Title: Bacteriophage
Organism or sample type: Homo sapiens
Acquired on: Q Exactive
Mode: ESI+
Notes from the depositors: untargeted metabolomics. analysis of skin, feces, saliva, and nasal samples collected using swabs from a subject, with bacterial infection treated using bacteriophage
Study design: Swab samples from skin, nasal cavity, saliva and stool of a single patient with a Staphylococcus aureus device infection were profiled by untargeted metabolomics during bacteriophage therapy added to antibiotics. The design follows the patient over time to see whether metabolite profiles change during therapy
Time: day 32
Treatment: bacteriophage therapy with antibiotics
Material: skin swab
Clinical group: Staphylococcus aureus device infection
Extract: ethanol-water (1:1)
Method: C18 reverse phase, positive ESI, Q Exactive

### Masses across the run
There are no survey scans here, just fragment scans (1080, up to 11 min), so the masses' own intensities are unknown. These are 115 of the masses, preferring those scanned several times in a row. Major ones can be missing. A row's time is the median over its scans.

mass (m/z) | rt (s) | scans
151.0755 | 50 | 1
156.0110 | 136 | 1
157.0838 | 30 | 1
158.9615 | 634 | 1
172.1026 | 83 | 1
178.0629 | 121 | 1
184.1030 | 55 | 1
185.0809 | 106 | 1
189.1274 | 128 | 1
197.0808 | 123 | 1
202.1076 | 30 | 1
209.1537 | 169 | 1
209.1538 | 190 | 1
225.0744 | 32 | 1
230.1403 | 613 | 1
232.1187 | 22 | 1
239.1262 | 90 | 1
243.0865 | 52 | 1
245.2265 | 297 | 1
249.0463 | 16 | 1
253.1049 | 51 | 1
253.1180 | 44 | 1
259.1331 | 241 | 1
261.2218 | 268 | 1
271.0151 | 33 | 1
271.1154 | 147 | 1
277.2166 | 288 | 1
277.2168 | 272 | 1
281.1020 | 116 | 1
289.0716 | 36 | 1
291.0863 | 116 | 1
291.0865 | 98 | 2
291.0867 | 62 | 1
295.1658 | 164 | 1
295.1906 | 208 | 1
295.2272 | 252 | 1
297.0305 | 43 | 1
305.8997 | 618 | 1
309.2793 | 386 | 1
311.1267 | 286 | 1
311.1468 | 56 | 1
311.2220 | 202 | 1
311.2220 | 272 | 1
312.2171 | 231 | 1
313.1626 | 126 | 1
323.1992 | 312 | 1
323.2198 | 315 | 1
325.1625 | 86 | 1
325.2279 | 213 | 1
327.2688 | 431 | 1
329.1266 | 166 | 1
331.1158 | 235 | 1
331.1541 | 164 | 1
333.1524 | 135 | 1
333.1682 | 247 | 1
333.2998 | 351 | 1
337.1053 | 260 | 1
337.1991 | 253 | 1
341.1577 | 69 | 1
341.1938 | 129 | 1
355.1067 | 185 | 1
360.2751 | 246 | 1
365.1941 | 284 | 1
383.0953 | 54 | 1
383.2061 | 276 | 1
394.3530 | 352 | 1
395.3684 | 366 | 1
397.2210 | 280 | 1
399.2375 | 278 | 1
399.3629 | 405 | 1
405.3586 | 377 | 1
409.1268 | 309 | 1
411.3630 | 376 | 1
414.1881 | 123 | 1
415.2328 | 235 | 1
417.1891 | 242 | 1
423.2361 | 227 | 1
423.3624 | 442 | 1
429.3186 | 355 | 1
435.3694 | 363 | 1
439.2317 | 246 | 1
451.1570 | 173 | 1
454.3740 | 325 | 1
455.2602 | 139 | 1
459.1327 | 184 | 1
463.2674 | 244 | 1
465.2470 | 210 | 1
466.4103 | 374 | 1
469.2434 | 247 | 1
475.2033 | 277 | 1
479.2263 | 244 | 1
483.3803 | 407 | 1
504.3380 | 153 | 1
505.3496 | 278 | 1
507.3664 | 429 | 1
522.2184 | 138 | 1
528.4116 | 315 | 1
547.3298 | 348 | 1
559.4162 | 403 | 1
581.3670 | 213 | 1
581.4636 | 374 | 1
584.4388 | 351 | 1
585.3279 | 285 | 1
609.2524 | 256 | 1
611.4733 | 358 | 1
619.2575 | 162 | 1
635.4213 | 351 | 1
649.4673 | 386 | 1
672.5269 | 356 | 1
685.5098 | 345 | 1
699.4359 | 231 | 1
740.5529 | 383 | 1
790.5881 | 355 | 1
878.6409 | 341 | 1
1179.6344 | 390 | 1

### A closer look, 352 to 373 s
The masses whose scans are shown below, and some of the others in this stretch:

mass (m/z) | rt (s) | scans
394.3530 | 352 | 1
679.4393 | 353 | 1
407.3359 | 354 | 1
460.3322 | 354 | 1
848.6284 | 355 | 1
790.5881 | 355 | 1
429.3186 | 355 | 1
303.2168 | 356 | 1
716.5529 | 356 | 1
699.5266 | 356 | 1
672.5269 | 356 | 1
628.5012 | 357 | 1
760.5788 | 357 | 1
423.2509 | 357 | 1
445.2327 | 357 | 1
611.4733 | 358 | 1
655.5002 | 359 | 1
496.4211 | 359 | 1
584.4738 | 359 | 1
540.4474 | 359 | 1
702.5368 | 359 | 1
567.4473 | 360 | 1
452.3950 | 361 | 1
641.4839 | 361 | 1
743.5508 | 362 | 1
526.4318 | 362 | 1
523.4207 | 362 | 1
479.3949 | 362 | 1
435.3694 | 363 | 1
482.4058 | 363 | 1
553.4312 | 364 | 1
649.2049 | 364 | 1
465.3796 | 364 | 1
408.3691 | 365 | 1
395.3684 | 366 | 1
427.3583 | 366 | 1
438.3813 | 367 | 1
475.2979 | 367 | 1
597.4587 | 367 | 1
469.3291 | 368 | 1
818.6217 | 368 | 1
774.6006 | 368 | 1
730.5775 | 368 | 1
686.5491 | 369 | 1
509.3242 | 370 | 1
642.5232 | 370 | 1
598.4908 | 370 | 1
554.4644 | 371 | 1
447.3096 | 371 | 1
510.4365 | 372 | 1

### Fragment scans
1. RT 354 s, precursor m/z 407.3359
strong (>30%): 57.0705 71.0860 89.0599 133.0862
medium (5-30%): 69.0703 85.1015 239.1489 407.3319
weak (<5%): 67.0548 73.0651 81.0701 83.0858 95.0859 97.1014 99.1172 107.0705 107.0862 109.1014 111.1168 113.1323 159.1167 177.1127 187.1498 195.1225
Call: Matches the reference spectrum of Laureth-5. Formula C22H46O6, ion [M+H]+, structure CCCCCCCCCCCCOCCOCCOCCOCCOCCO. Branching and double-bond position are not determined by this spectrum.
Annotated peaks: 57.0705: C4H9+ | 69.0703: C5H9+ | 71.0860: C5H11+ | 73.0651: C4H9O+ | 83.0858: C6H11+ | 85.1015: C6H13+ | 97.1014: C7H13+ | 99.1172: C7H15+ | 111.1168: C8H15+ | 113.1323: C8H17+ | 195.1225: C8H19O5+ | 239.1489: C10H23O6+

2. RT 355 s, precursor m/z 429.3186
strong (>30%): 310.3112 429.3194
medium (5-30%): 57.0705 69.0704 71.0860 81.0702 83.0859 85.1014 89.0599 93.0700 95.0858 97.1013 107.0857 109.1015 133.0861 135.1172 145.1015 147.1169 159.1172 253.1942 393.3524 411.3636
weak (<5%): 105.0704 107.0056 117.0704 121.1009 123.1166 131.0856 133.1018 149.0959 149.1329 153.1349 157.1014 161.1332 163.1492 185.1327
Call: Comes out with scan 1, and together they fit one molecule, C22H46O6, as [M+H]+ there and [M+Na]+ here. So this ion is probably C22H46NaO6+.

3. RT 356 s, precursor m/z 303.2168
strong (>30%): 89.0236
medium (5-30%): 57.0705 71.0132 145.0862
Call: Tentatively dibutyl 2-butoxybutanedioate, CCCCOC(=O)CC(OCCCC)C(=O)OCCCC (C16H30O5, [M+H]+). (p = 0.60).
Annotated peaks: 57.0705: C4H9+ | 71.0132: C3H3O2+ | 89.0236: C3H5O3+ | 145.0862: C7H13O3+
Possible structures for C16H30O5 [M+H]+ (probability): dibutyl 2-butoxybutanedioate, CCCCOC(=O)CC(OCCCC)C(=O)OCCCC: 0.60 | bis(2-methylpropyl) 2-(2-methylpropoxy)butanedioate, CC(C)COC(=O)CC(OCC(C)C)C(=O)OCC(C)C: 0.09 | something else: 0.31

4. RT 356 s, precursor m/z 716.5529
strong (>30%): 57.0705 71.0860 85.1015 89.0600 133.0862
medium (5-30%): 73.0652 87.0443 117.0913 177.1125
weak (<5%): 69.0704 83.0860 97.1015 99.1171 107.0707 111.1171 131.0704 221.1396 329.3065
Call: [M+NH4]+ of C36H74O12; a weak lead is CCCCCCCCCCCCCCOCCOCCOCCOCCOCCOCCOCCOCCOCCOCCOCCO or something close to it. (p = 0.57). Likely class: Organooxygen compounds.
Annotated peaks: 57.0705: C4H9+ | 69.0704: C5H9+ | 71.0860: C5H11+ | 73.0652: C4H9O+ | 83.0860: C6H11+ | 85.1015: C6H13+ | 87.0443: C4H7O2+ | 89.0600: C4H9O2+ | 117.0913: C6H13O2+ | 133.0862: C6H13O3+ | 177.1125: C8H17O4+

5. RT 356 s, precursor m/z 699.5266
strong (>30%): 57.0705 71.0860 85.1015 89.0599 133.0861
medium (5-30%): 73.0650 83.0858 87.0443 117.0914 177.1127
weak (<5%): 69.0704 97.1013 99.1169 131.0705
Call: Appears at about the same time as scan 4, and the two masses fit one molecule, C36H74O12, as [M+NH4]+ there and [M+H]+ here. [M+H]+ of C36H74O12; a weak lead is CCCCCCCCCCCCCCOCCOCCOCCOCCOCCOCCOCCOCCOCCOCCOCCO or something close to it. (p = 0.54).
Annotated peaks: 57.0705: C4H9+ | 69.0704: C5H9+ | 71.0860: C5H11+ | 73.0650: C4H9O+ | 83.0858: C6H11+ | 85.1015: C6H13+ | 87.0443: C4H7O2+ | 89.0599: C4H9O2+ | 117.0914: C6H13O2+ | 133.0861: C6H13O3+ | 177.1127: C8H17O4+

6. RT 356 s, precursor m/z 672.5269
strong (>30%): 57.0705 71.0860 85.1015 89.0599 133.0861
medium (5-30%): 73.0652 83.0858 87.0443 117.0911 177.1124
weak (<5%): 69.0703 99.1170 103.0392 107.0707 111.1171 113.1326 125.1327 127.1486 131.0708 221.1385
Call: [M+NH4]+ of C34H70O11; a weak lead is CCCCCCCCCCCCCCOCCOCCOCCOCCOCCOCCOCCOCCOCCOCCO or something close to it. (p = 0.60).
Annotated peaks: 57.0705: C4H9+ | 71.0860: C5H11+ | 73.0652: C4H9O+ | 83.0858: C6H11+ | 85.1015: C6H13+ | 87.0443: C4H7O2+ | 89.0599: C4H9O2+ | 99.1170: C7H15+ | 117.0911: C6H13O2+ | 133.0861: C6H13O3+ | 177.1124: C8H17O4+ | 221.1385: C10H21O5+

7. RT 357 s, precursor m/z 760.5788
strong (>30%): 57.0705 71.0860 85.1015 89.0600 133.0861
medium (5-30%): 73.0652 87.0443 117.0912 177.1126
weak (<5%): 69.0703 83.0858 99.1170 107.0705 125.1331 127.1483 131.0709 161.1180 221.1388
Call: [M+NH4]+ of C38H78O13; a weak lead is CCCCCCCCCCCCCCOCCOCCOCCOCCOCCOCCOCCOCCOCCOCCOCCOCCO or something close to it. (p = 0.53).
Annotated peaks: 57.0705: C4H9+ | 69.0703: C5H9+ | 71.0860: C5H11+ | 73.0652: C4H9O+ | 83.0858: C6H11+ | 85.1015: C6H13+ | 87.0443: C4H7O2+ | 89.0600: C4H9O2+ | 117.0912: C6H13O2+ | 133.0861: C6H13O3+ | 177.1126: C8H17O4+

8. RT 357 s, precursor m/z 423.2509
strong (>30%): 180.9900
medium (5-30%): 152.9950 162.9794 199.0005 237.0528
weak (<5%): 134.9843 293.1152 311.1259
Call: [M+H]+ of C20H39O7P, probably dibutyl 2-dibutoxyphosphorylbutanedioate, CCCCOC(=O)CC(C(=O)OCCCC)P(=O)(OCCCC)OCCCC. (p = 0.75).
Annotated peaks: 152.9950: C3H6O5P+ | 162.9794: C4H4O5P+ | 180.9900: C4H6O6P+ | 199.0005: C4H8O7P+ | 237.0528: C8H14O6P+
Possible structures for C20H39O7P [M+H]+ (probability): dibutyl 2-dibutoxyphosphorylbutanedioate, CCCCOC(=O)CC(C(=O)OCCCC)P(=O)(OCCCC)OCCCC: 0.75 | something else: 0.25

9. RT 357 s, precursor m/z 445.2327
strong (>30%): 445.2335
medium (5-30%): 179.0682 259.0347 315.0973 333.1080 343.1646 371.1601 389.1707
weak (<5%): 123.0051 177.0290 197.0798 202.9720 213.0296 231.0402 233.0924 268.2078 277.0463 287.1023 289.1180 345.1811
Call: Elutes with scan 8, and together they fit one molecule, C20H39O7P, as [M+H]+ there and [M+Na]+ here. Tentatively dibutyl 2-dibutoxyphosphorylbutanedioate, CCCCOC(=O)CC(C(=O)OCCCC)P(=O)(OCCCC)OCCCC (C20H39O7P, [M+Na]+). (p = 0.54).
Annotated peaks: 177.0290: C4H11NaO4P+ | 179.0682: C8H12NaO3+ | 202.9720: C4H5NaO6P+ | 231.0402: C7H13NaO5P+ | 259.0347: C8H13NaO6P+ | 287.1023: C11H21NaO5P+ | 289.1180: C11H23NaO5P+ | 315.0973: C12H21NaO6P+ | 333.1080: C12H23NaO7P+ | 343.1646: C15H29NaO5P+ | 345.1811: C15H31NaO5P+ | 371.1601: C16H29NaO6P+ | 389.1707: C16H31NaO7P+ | 445.2335: precursor
Possible structures for C20H39O7P [M+Na]+ (probability): dibutyl 2-dibutoxyphosphorylbutanedioate, CCCCOC(=O)CC(C(=O)OCCCC)P(=O)(OCCCC)OCCCC: 0.54 | CC(C)COC(=O)CC(C(=O)OCC(C)C)P(=O)(OCC(C)C)OCC(C)C (in silico): 0.06 | something else: 0.40

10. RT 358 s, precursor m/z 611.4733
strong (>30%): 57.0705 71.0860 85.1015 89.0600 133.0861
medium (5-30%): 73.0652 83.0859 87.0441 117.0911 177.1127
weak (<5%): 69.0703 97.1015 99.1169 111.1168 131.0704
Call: [M+H]+ of C32H66O10; a weak lead is CCCCCCCCCCCCCCOCCOCCOCCOCCOCCOCCOCCOCCOCCO or something close to it. (p = 0.56).
Annotated peaks: 57.0705: C4H9+ | 69.0703: C5H9+ | 71.0860: C5H11+ | 73.0652: C4H9O+ | 83.0859: C6H11+ | 85.1015: C6H13+ | 87.0441: C4H7O2+ | 89.0600: C4H9O2+ | 99.1169: C7H15+ | 117.0911: C6H13O2+ | 133.0861: C6H13O3+ | 177.1127: C8H17O4+

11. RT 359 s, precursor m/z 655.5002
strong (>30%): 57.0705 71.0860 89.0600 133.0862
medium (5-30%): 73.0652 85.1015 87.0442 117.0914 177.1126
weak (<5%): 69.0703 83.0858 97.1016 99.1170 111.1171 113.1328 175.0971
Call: Elutes with scan 6, and the two masses fit one molecule, C34H70O11, as [M+NH4]+ there and [M+H]+ here. [M+H]+ of C34H70O11; a weak lead is CCCCCCCCCCCCCCOCCOCCOCCOCCOCCOCCOCCOCCOCCOCCO or something close to it. (p = 0.68).
Annotated peaks: 57.0705: C4H9+ | 71.0860: C5H11+ | 73.0652: C4H9O+ | 85.1015: C6H13+ | 87.0442: C4H7O2+ | 89.0600: C4H9O2+ | 117.0914: C6H13O2+ | 133.0862: C6H13O3+ | 177.1126: C8H17O4+

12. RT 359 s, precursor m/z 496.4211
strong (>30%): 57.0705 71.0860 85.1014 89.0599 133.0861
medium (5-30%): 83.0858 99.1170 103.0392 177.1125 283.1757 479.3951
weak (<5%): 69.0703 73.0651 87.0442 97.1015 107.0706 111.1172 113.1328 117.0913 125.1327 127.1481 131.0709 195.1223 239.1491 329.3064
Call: [M+NH4]+ of C26H54O7; a weak lead is 3,6,9,12,15,18-Hexaoxadotriacontan-1-ol, CCCCCCCCCCCCCCOCCOCCOCCOCCOCCOCCO or something close to it. (p = 0.58). Likely class: Organooxygen compounds.
Annotated peaks: 57.0705: C4H9+ | 69.0703: C5H9+ | 71.0860: C5H11+ | 83.0858: C6H11+ | 85.1014: C6H13+ | 87.0442: C4H7O2+ | 99.1170: C7H15+ | 103.0392: C4H7O3+ | 113.1328: C8H17+ | 283.1757: C12H27O7+ | 479.3951: C26H55O7+

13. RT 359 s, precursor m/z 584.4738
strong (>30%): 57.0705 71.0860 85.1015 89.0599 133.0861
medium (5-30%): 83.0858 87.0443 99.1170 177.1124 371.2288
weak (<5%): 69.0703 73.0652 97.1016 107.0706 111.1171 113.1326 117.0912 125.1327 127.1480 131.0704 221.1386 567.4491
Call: [M+NH4]+ of C30H62O9; a weak lead is CCCCCCCCCCCCCCOCCOCCOCCOCCOCCOCCOCCOCCO or something close to it. (p = 0.51).
Annotated peaks: 57.0705: C4H9+ | 71.0860: C5H11+ | 73.0652: C4H9O+ | 83.0858: C6H11+ | 85.1015: C6H13+ | 87.0443: C4H7O2+ | 89.0599: C4H9O2+ | 99.1170: C7H15+ | 117.0912: C6H13O2+ | 133.0861: C6H13O3+ | 177.1124: C8H17O4+ | 371.2288: C16H35O9+ | 567.4491: C30H63O9+

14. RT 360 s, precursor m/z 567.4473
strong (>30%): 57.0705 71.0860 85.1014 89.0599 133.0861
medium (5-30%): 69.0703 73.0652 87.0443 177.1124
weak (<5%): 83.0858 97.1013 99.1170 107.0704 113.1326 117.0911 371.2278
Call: Comes out with scan 13, and together they fit one molecule, C30H62O9, as [M+NH4]+ there and [M+H]+ here. [M+H]+ of C30H62O9; a weak lead is CCCCCCCCCCCCCCOCCOCCOCCOCCOCCOCCOCCOCCO or something close to it. (p = 0.52). Likely class: Organooxygen compounds.
Annotated peaks: 57.0705: C4H9+ | 69.0703: C5H9+ | 71.0860: C5H11+ | 73.0652: C4H9O+ | 83.0858: C6H11+ | 85.1014: C6H13+ | 87.0443: C4H7O2+ | 89.0599: C4H9O2+ | 99.1170: C7H15+ | 117.0911: C6H13O2+ | 133.0861: C6H13O3+ | 177.1124: C8H17O4+

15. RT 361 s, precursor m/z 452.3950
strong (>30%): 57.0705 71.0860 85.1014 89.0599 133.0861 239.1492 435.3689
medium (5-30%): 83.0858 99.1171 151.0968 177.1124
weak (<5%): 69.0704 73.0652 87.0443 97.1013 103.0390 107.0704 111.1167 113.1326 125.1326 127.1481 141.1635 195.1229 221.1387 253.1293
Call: [M+NH4]+ of C24H50O6; a weak lead is CCCCCCCCCCCCCCOCCOCCOCCOCCOCCO or something close to it. (p = 0.55).
Annotated peaks: 57.0705: C4H9+ | 69.0704: C5H9+ | 71.0860: C5H11+ | 83.0858: C6H11+ | 85.1014: C6H13+ | 99.1171: C7H15+ | 103.0390: C4H7O3+ | 151.0968: C6H15O4+ | 239.1492: C10H23O6+ | 435.3689: C24H51O6+

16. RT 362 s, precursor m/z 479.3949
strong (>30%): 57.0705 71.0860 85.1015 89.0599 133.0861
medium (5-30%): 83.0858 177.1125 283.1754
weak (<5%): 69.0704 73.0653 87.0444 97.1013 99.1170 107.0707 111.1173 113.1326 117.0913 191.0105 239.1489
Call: Comes out with scan 12, and the two masses fit one molecule, C26H54O7, as [M+NH4]+ there and [M+H]+ here. [M+H]+ of C26H54O7; a weak lead is 3,6,9,12,15,18-Hexaoxadotriacontan-1-ol, CCCCCCCCCCCCCCOCCOCCOCCOCCOCCOCCO or something close to it. (p = 0.67).
Annotated peaks: 57.0705: C4H9+ | 71.0860: C5H11+ | 83.0858: C6H11+ | 85.1015: C6H13+ | 99.1170: C7H15+ | 283.1754: C12H27O7+

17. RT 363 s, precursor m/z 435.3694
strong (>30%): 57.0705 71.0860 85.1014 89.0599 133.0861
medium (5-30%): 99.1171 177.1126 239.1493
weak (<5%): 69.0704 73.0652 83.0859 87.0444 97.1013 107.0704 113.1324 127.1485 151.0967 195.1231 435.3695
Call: Appears at about the same time as scan 15, and the two masses fit one molecule, C24H50O6, as [M+NH4]+ there and [M+H]+ here. [M+H]+ of C24H50O6; a weak lead is CCCCCCCCCCCCCCOCCOCCOCCOCCOCCO or something close to it. (p = 0.54). Likely class: Organooxygen compounds.
Annotated peaks: 57.0705: C4H9+ | 69.0704: C5H9+ | 71.0860: C5H11+ | 83.0859: C6H11+ | 85.1014: C6H13+ | 99.1171: C7H15+ | 151.0967: C6H15O4+ | 239.1493: C10H23O6+ | 435.3695: precursor

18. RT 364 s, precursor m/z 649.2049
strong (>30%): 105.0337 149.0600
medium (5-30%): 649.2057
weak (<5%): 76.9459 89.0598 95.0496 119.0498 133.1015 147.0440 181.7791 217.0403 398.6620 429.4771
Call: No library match. Candidate ion formulas, none certain: C36H34NaO10+, score 0.45; C21H37N4O19+, score 0.09.

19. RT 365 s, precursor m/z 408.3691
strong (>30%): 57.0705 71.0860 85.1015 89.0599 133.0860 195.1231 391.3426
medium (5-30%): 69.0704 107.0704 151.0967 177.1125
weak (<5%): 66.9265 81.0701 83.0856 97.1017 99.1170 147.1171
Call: [M+NH4]+ of C22H46O5; a weak lead is 2-[2-[2-(2-tetradecoxyethoxy)ethoxy]ethoxy]ethanol, CCCCCCCCCCCCCCOCCOCCOCCOCCO or something close to it. (p = 0.69).
Annotated peaks: 57.0705: C4H9+ | 69.0704: C5H9+ | 71.0860: C5H11+ | 85.1015: C6H13+ | 107.0704: C4H11O3+ | 151.0967: C6H15O4+ | 195.1231: C8H19O5+ | 391.3426: C22H47O5+

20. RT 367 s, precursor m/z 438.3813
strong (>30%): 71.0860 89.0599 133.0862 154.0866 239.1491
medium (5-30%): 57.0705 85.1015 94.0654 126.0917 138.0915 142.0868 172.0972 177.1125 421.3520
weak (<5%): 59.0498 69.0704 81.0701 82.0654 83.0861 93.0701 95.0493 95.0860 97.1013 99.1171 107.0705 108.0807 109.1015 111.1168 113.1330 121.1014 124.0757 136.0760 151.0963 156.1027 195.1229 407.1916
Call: Best ion formula, uncertain: C23H52NO6+. A better scan would help confirm this. (p = 0.59).
Annotated peaks: 57.0705: C4H9+ | 59.0498: C3H7O+ | 71.0860: C5H11+ | 81.0701: C6H9+ | 83.0861: C6H11+ | 85.1015: C6H13+ | 99.1171: C7H15+ | 107.0705: C4H11O3+ | 151.0963: C6H15O4+ | 154.0866: C8H12NO2+ | 172.0972: C8H14NO3+ | 239.1491: C10H23O6+ | 421.3520: C23H49O6+

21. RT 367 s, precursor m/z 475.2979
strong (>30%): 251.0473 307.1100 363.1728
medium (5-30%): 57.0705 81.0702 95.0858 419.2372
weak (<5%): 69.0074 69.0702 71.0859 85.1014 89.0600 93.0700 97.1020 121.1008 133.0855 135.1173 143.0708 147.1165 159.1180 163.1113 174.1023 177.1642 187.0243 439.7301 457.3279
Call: Tentatively bis(2,4-ditert-butylphenyl) hydrogen phosphate, CC(C)(C)c1ccc(OP(=O)(O)Oc2ccc(C(C)(C)C)cc2C(C)(C)C)c(C(C)(C)C)c1 (C28H43O4P, [M+H]+). (p = 0.57).
Annotated peaks: 57.0705: C4H9+ | 71.0859: C5H11+ | 81.0702: C6H9+ | 95.0858: C7H11+ | 121.1008: C9H13+ | 251.0473: C12H12O4P+ | 307.1100: C16H20O4P+ | 363.1728: C20H28O4P+
Possible structures for C28H43O4P [M+H]+ (probability): bis(2,4-ditert-butylphenyl) hydrogen phosphate, CC(C)(C)c1ccc(OP(=O)(O)Oc2ccc(C(C)(C)C)cc2C(C)(C)C)c(C(C)(C)C)c1: 0.57 | something else: 0.43

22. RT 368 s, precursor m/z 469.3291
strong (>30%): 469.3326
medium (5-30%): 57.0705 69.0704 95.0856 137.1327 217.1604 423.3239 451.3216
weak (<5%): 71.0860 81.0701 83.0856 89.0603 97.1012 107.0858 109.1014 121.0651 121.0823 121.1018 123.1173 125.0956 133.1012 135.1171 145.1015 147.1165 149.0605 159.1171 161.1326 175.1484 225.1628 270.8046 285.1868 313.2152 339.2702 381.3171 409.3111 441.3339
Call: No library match. No formula scored well. Precursor loses CO to 441.3339, CH2O2 to 423.3239. Low-mass fragments fit 161.1326 C12H17+, 159.1171 C12H15+, 147.1165 C11H15+, 145.1015 C11H13+, 137.1327 C10H17+, 135.1171 C10H15+, 133.1012 C10H13+, 123.1173 C9H15+, 121.1018 C9H13+, 121.0651 C8H9O+, 109.1014 C8H13+, 107.0858 C8H11+, 97.1012 C7H13+, 95.0856 C7H11+, 89.0603 C4H9O2+, 83.0856 C6H11+, 81.0701 C6H9+, 71.0860 C5H11+, 69.0704 C5H9+, 57.0705 C4H9+.

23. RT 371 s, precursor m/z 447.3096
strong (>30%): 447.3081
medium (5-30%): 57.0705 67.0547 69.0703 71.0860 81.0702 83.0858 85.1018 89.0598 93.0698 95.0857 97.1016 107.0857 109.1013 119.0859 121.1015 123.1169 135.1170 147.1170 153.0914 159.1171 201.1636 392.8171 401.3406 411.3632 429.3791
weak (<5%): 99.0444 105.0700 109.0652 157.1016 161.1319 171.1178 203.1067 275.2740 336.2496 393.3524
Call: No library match. Candidate ion formulas, none certain: C27H43O5+, score 0.24. Low-mass fragments fit 159.1171 C12H15+, 157.1016 C12H13+, 153.0914 C9H13O2+, 147.1170 C11H15+, 135.1170 C10H15+, 123.1169 C9H15+, 121.1015 C9H13+, 119.0859 C9H11+, 109.1013 C8H13+, 109.0652 C7H9O+, 107.0857 C8H11+, 105.0700 C8H9+, 99.0444 C5H7O2+, 97.1016 C7H13+, 95.0857 C7H11+, 93.0698 C7H9+, 89.0598 C4H9O2+, 85.1018 C6H13+, 83.0858 C6H11+, 81.0702 C6H9+, 71.0860 C5H11+, 69.0703 C5H9+, 67.0547 C5H7+, 57.0705 C4H9+.

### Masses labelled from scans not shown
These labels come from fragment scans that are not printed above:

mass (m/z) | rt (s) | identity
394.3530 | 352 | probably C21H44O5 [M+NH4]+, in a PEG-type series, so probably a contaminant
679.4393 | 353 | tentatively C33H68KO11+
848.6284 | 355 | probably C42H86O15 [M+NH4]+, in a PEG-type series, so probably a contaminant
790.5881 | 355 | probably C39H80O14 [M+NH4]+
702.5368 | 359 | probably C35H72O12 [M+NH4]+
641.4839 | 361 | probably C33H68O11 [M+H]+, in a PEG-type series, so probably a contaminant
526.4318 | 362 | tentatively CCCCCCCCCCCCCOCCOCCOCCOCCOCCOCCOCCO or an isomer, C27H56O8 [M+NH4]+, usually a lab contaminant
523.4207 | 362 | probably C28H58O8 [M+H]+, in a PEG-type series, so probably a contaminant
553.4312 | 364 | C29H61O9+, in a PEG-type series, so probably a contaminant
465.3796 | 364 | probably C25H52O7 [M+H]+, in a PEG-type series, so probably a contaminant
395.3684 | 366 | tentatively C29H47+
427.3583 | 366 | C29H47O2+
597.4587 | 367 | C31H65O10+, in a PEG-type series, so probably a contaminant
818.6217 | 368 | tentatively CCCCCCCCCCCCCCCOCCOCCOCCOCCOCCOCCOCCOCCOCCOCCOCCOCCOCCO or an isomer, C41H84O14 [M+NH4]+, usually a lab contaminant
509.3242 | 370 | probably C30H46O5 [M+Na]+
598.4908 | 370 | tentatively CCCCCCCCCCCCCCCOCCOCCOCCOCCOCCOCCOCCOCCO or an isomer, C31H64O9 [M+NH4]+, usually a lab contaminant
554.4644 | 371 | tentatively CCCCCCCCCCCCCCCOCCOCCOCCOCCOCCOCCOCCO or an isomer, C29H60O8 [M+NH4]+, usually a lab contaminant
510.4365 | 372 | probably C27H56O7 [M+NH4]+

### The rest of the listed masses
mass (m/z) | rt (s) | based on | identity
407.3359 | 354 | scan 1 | putatively Laureth-5 or an isomer, C22H46O6 [M+H]+, usually a lab contaminant
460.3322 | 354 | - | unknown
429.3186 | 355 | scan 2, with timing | probably [M+Na]+ of the molecule that gives 407.3359 (putatively Laureth-5 or an isomer), usually a lab contaminant
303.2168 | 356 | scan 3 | tentatively dibutyl 2-butoxybutanedioate, C16H30O5 [M+H]+, usually a lab contaminant
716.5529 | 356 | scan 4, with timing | probably [M+NH4]+ of the molecule that gives 699.5266 (C36H74O12), usually a lab contaminant
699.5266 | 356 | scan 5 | tentatively CCCCCCCCCCCCCCOCCOCCOCCOCCOCCOCCOCCOCCOCCOCCOCCO or an isomer, C36H74O12 [M+H]+, usually a lab contaminant
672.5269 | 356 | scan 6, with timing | probably [M+NH4]+ of the molecule that gives 655.5002 (C34H70O11), usually a lab contaminant
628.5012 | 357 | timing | probably [M+NH4]+ of the molecule that gives 611.4733 (tentatively CCCCCCCCCCCCCCOCCOCCOCCOCCOCCOCCOCCOCCOCCO or an isomer), usually a lab contaminant
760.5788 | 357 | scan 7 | tentatively CCCCCCCCCCCCCCOCCOCCOCCOCCOCCOCCOCCOCCOCCOCCOCCOCCO or an isomer, C38H78O13 [M+NH4]+, usually a lab contaminant
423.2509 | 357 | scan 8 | likely dibutyl 2-dibutoxyphosphorylbutanedioate, C20H39O7P [M+H]+, usually a lab contaminant
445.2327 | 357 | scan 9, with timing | probably [M+Na]+ of the molecule that gives 423.2509 (likely dibutyl 2-dibutoxyphosphorylbutanedioate), usually a lab contaminant
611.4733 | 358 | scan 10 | tentatively CCCCCCCCCCCCCCOCCOCCOCCOCCOCCOCCOCCOCCOCCO or an isomer, C32H66O10 [M+H]+, usually a lab contaminant
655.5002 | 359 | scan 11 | tentatively CCCCCCCCCCCCCCOCCOCCOCCOCCOCCOCCOCCOCCOCCOCCO or an isomer, C34H70O11 [M+H]+, usually a lab contaminant
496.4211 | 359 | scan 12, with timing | probably [M+NH4]+ of the molecule that gives 479.3949 (tentatively 3,6,9,12,15,18-Hexaoxadotriacontan-1-ol or an isomer), usually a lab contaminant
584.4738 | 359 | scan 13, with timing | probably [M+NH4]+ of the molecule that gives 567.4473 (tentatively CCCCCCCCCCCCCCOCCOCCOCCOCCOCCOCCOCCOCCO or an isomer), usually a lab contaminant
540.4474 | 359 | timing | probably [M+NH4]+ of the molecule that gives 523.4207 (C28H58O8), in a PEG-type series, so probably a contaminant
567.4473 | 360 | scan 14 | tentatively CCCCCCCCCCCCCCOCCOCCOCCOCCOCCOCCOCCOCCO or an isomer, C30H62O9 [M+H]+, usually a lab contaminant
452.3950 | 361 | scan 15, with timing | probably [M+NH4]+ of the molecule that gives 435.3694 (tentatively CCCCCCCCCCCCCCOCCOCCOCCOCCOCCO or an isomer), usually a lab contaminant
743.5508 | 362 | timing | probably [M+H]+ of the molecule that gives 760.5788 (C38H78O13), usually a lab contaminant
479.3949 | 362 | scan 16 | tentatively 3,6,9,12,15,18-Hexaoxadotriacontan-1-ol or an isomer, C26H54O7 [M+H]+, usually a lab contaminant
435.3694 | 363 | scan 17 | tentatively CCCCCCCCCCCCCCOCCOCCOCCOCCOCCO or an isomer, C24H50O6 [M+H]+, usually a lab contaminant
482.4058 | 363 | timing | probably [M+NH4]+ of the molecule that gives 465.3796 (C25H52O7), in a PEG-type series, so probably a contaminant
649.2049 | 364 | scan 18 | unknown
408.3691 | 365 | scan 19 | tentatively 2-[2-[2-(2-tetradecoxyethoxy)ethoxy]ethoxy]ethanol or an isomer, C22H46O5 [M+NH4]+, usually a lab contaminant
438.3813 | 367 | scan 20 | tentatively C23H52NO6+
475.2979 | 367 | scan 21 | tentatively bis(2,4-ditert-butylphenyl) hydrogen phosphate, C28H43O4P [M+H]+, usually a lab contaminant
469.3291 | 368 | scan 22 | unknown
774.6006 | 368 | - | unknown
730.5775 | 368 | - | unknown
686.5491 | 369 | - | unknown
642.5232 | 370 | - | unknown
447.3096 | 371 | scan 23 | unknown

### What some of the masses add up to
- At 354 s, 2 masses probably come from one molecule, putatively Laureth-5 or an isomer (C22H46O6), usually a lab contaminant: 407.3359 [M+H]+ and 429.3186 [M+Na]+.
- At 356 s, 2 masses probably come from one molecule, tentatively CCCCCCCCCCCCCCOCCOCCOCCOCCOCCOCCOCCOCCOCCOCCOCCO or an isomer (C36H74O12), usually a lab contaminant: 699.5266 [M+H]+ and 716.5529 [M+NH4]+.
- At 357 s, 2 masses probably come from one molecule, tentatively CCCCCCCCCCCCCCOCCOCCOCCOCCOCCOCCOCCOCCOCCOCCOCCOCCO or an isomer (C38H78O13), usually a lab contaminant: 760.5788 [M+NH4]+ and 743.5508 [M+H]+.
- At 357 s, 2 masses probably come from one molecule, likely dibutyl 2-dibutoxyphosphorylbutanedioate (C20H39O7P), usually a lab contaminant: 423.2509 [M+H]+ and 445.2327 [M+Na]+.
- At 358 s, 2 masses probably come from one molecule, tentatively CCCCCCCCCCCCCCOCCOCCOCCOCCOCCOCCOCCOCCOCCO or an isomer (C32H66O10), usually a lab contaminant: 611.4733 [M+H]+ and 628.5012 [M+NH4]+.
- At 359 s, 2 masses probably come from one molecule, tentatively CCCCCCCCCCCCCCOCCOCCOCCOCCOCCOCCOCCOCCOCCOCCO or an isomer (C34H70O11), usually a lab contaminant: 655.5002 [M+H]+ and 672.5269 [M+NH4]+.
- At 360 s, 2 masses probably come from one molecule, tentatively CCCCCCCCCCCCCCOCCOCCOCCOCCOCCOCCOCCOCCO or an isomer (C30H62O9), usually a lab contaminant: 567.4473 [M+H]+ and 584.4738 [M+NH4]+.
- At 362 s, 2 masses probably come from one molecule, C28H58O8, in a PEG-type series, so probably a contaminant: 523.4207 [M+H]+ and 540.4474 [M+NH4]+.
- At 362 s, 2 masses probably come from one molecule, tentatively 3,6,9,12,15,18-Hexaoxadotriacontan-1-ol or an isomer (C26H54O7), usually a lab contaminant: 479.3949 [M+H]+ and 496.4211 [M+NH4]+.
- At 363 s, 2 masses probably come from one molecule, tentatively CCCCCCCCCCCCCCOCCOCCOCCOCCOCCO or an isomer (C24H50O6), usually a lab contaminant: 435.3694 [M+H]+ and 452.3950 [M+NH4]+.
- At 364 s, 2 masses probably come from one molecule, C25H52O7, in a PEG-type series, so probably a contaminant: 465.3796 [M+H]+ and 482.4058 [M+NH4]+.